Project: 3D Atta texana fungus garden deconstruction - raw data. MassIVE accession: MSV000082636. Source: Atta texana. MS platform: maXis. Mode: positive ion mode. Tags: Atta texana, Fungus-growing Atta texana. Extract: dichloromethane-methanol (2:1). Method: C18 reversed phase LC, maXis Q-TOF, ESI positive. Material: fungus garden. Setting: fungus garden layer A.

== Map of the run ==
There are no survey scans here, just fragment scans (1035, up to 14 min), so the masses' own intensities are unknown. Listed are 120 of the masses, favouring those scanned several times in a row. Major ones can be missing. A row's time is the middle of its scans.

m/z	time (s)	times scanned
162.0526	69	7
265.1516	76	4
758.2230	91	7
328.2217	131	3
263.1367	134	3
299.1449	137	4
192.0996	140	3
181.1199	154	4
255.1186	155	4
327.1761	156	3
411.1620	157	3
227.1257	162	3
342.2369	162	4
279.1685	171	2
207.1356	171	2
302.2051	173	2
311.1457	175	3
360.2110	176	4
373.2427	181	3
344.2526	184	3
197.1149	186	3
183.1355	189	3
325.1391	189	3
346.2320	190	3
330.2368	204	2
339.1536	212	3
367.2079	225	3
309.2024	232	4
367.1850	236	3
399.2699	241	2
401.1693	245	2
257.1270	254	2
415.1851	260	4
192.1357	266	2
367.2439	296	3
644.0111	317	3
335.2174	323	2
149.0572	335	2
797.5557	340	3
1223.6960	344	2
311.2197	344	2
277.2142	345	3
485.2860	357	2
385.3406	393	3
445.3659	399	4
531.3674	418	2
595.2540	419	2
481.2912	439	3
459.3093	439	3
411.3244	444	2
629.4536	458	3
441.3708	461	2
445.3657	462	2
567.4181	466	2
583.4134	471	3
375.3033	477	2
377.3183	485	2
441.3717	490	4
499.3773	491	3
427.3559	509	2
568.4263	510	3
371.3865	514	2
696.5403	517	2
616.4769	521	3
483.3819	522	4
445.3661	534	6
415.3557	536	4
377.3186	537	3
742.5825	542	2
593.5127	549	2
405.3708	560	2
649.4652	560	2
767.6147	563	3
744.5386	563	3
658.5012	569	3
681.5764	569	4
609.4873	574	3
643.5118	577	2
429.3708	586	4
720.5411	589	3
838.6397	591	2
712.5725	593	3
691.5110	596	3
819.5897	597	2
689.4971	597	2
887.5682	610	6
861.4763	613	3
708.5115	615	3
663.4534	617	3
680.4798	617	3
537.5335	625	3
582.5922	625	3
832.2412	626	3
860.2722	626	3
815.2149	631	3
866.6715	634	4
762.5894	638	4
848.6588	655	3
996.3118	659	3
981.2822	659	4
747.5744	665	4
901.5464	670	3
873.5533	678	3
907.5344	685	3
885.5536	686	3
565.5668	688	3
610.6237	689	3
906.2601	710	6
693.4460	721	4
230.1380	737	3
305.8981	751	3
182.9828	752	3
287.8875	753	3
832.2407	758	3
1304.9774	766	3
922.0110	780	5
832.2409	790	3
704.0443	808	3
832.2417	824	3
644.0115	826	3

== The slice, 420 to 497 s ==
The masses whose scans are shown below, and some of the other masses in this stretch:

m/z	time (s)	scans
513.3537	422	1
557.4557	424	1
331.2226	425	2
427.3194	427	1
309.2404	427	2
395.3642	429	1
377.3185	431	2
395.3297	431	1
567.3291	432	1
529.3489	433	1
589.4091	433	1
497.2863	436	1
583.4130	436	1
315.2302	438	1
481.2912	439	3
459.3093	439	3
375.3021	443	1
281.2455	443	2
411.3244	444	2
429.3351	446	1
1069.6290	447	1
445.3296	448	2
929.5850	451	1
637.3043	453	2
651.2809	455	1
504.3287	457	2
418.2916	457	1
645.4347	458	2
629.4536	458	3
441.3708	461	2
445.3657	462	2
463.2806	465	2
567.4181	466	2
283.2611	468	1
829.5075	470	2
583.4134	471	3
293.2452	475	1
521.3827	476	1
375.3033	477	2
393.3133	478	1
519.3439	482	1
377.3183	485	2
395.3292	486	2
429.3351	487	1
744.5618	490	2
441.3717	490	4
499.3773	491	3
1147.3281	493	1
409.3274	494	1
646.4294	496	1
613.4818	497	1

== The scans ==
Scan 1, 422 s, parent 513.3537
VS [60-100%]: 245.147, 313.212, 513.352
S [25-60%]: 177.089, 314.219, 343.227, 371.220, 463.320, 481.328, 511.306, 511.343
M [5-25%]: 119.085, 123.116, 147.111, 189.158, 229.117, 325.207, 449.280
Tentative composition C30H50NaO5+.

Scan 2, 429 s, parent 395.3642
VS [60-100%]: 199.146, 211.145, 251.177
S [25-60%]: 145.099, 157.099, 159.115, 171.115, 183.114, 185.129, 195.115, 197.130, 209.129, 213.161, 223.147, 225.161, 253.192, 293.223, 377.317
Tentative composition C29H47+. A better scan would help confirm this. Some main peaks are unassigned, so the spectrum may be mixed.

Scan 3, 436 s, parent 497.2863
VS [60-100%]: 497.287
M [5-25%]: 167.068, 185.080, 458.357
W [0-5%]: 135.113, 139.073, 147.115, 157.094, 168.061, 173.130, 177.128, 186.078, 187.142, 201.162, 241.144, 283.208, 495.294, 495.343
Tentative composition C28H42NaO6+.

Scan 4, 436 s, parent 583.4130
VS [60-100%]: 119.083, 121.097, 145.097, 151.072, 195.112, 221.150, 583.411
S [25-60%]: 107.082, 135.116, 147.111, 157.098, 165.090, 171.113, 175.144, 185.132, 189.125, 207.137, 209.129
Tentative composition C40H55O3+. The call may need more than this one scan. Some main peaks are unassigned, so the spectrum may be mixed.

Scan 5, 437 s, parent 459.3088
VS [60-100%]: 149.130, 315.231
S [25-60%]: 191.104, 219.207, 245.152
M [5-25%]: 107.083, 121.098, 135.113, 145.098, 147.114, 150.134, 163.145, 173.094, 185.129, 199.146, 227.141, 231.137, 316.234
Tentative composition C28H43O5+. A better scan would help confirm this. Some main peaks are unassigned, so the spectrum may be mixed.

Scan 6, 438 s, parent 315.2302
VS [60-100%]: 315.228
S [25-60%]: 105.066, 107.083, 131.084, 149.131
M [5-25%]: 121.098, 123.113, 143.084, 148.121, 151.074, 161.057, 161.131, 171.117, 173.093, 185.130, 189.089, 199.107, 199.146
Small ions: 171.117 C13H15+.

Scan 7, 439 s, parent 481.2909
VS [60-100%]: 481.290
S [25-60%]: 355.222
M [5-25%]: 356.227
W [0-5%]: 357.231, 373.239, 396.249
Tentative composition C28H42NaO5+. A better scan would help confirm this.

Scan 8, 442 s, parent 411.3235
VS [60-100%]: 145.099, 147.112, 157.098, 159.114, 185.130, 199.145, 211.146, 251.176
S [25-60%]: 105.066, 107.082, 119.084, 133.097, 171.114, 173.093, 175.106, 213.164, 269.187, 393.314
Tentative composition C28H43O2+. A better scan would help confirm this. Some main peaks are unassigned, so the spectrum may be mixed.

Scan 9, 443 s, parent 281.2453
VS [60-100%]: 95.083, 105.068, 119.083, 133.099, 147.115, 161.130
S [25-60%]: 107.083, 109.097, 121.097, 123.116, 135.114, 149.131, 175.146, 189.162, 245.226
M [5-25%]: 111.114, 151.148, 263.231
Small ions: 121.097 C4H13N2O2+.

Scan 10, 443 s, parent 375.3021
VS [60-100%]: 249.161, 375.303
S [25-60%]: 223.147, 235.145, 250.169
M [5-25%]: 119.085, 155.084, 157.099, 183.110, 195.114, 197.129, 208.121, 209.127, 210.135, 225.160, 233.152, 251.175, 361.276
Small ions: 119.085 C9H11+. Ranked ion formulas (unconfirmed): C21H44O3P+ 0.09.

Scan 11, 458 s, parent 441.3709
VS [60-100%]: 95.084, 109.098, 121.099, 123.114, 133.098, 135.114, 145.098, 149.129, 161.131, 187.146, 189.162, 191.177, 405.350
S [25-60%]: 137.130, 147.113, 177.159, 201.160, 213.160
Composition C30H49O2+; not identified further. A better scan would help confirm this. Some main peaks are unassigned, so the spectrum may be mixed.

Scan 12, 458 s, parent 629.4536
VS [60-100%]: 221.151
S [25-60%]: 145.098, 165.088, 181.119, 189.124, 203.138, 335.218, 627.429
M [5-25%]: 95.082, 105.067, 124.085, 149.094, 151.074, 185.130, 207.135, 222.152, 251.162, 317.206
Tentative composition C42H61O4+. A better scan would help confirm this. Some main peaks are unassigned, so the spectrum may be mixed.

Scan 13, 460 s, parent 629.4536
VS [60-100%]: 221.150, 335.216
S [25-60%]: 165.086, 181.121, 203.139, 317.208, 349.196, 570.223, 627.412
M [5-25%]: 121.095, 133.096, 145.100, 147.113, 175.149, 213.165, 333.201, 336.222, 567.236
Tentative composition C42H61O4+. A better scan would help confirm this. Some main peaks are unassigned, so the spectrum may be mixed.

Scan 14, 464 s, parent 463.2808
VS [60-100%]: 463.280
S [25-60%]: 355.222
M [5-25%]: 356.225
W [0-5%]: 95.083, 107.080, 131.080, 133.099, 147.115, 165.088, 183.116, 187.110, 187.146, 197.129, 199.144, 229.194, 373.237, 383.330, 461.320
Ion C28H40NaO4+, likely [M+Na]+ of C28H40O4; structure open.

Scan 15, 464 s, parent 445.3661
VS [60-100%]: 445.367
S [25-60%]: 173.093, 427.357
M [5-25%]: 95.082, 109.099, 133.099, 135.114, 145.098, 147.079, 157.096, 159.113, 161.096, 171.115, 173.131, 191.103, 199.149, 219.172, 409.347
Tentative composition C29H49O3+.

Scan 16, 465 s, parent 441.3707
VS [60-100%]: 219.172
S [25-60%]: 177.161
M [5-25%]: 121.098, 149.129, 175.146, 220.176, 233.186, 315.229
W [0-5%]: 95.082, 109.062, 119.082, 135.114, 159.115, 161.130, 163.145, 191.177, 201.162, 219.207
Tentative composition C30H49O2+. A better scan would help confirm this. Some main peaks are unassigned, so the spectrum may be mixed.

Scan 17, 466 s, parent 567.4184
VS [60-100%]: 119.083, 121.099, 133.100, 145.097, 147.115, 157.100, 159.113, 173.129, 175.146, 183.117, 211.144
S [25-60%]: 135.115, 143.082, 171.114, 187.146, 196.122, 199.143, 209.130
Composition C40H55O2+; not identified further. Some main peaks are unassigned, so the spectrum may be mixed.

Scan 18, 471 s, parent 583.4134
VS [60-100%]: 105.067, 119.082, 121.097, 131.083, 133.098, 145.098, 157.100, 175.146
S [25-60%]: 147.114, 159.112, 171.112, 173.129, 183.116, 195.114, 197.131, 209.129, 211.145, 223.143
Composition C40H55O3+; not identified further. Some main peaks are unassigned, so the spectrum may be mixed.

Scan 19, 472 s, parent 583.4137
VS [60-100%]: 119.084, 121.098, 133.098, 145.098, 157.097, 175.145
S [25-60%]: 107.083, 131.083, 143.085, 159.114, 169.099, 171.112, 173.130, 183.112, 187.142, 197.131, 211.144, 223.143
Ion C40H55O3+, likely [M+H]+ of C40H54O3; structure open. Some main peaks are unassigned, so the spectrum may be mixed.

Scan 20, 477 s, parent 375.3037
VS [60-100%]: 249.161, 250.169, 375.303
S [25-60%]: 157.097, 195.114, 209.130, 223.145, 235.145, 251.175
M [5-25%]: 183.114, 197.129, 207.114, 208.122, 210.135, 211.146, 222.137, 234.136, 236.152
Tentative composition C28H39+. Another ion of the same compound would help confirm this. Some main peaks are unassigned, so the spectrum may be mixed.

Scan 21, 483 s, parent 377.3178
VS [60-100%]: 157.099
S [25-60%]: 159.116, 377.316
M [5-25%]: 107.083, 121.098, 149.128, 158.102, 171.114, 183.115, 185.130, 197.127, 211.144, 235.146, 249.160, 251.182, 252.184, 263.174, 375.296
Tentative composition C28H41+. A better scan would help confirm this. Some main peaks are unassigned, so the spectrum may be mixed.

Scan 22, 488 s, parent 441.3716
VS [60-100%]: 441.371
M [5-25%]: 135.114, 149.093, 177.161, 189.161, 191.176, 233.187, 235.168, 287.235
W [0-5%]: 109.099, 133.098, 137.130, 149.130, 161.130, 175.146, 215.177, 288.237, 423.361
Composition C30H49O2+; not identified further. A better scan would help confirm this.

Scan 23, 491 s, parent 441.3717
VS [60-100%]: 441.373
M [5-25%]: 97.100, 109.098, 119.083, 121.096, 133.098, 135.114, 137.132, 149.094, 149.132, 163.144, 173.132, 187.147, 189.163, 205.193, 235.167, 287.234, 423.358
Composition C30H49O2+; not identified further.

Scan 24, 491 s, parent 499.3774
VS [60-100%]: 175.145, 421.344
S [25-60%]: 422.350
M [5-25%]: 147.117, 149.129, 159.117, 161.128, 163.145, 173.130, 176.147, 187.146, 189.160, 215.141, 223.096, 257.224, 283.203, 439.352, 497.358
Tentative composition C32H51O4+. A better scan would help confirm this.

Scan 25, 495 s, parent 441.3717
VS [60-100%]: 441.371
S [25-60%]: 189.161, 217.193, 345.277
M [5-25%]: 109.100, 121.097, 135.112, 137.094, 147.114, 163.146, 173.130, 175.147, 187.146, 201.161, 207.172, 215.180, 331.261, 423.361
Ion C30H49O2+, likely [M+H]+ of C30H48O2; structure open.

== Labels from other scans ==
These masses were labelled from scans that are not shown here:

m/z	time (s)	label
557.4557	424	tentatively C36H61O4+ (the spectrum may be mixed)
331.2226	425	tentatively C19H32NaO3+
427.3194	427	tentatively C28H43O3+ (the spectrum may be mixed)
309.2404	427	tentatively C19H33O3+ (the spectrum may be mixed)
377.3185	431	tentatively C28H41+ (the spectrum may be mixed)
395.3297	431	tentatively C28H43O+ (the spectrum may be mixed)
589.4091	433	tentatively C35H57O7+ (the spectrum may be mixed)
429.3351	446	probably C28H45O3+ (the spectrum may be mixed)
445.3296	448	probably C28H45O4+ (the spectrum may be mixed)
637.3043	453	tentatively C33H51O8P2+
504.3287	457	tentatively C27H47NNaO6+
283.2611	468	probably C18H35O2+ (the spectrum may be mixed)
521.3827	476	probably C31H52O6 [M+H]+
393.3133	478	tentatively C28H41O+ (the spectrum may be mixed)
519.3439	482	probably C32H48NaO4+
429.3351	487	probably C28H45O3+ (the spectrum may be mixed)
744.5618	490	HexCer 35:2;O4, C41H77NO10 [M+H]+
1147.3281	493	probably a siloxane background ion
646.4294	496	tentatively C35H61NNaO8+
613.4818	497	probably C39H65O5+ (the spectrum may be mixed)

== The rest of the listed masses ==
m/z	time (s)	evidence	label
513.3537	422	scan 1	tentatively C30H50NaO5+
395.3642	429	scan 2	tentatively C29H47+ (the spectrum may be mixed)
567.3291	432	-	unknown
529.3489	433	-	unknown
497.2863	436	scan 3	tentatively C28H42NaO6+
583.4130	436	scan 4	tentatively C40H55O3+ (the spectrum may be mixed)
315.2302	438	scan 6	unknown
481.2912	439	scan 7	tentatively C28H42NaO5+
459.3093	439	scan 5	tentatively C28H43O5+ (the spectrum may be mixed)
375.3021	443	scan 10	unknown
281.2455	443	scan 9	unknown
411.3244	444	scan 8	tentatively C28H43O2+ (the spectrum may be mixed)
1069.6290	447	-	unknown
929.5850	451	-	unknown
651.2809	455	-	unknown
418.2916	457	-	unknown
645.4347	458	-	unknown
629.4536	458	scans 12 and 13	tentatively C42H61O4+ (the spectrum may be mixed)
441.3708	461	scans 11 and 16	probably C30H49O2+ (the spectrum may be mixed)
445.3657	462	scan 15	tentatively C29H49O3+
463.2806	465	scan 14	probably C28H40O4 [M+Na]+
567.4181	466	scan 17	probably C40H55O2+ (the spectrum may be mixed)
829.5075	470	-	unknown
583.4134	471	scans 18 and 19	probably C40H54O3 [M+H]+ (the spectrum may be mixed)
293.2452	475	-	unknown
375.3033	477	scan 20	tentatively C28H39+ (the spectrum may be mixed)
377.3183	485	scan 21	tentatively C28H41+ (the spectrum may be mixed)
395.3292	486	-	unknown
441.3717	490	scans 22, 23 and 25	probably C30H48O2 [M+H]+
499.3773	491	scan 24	tentatively C32H51O4+
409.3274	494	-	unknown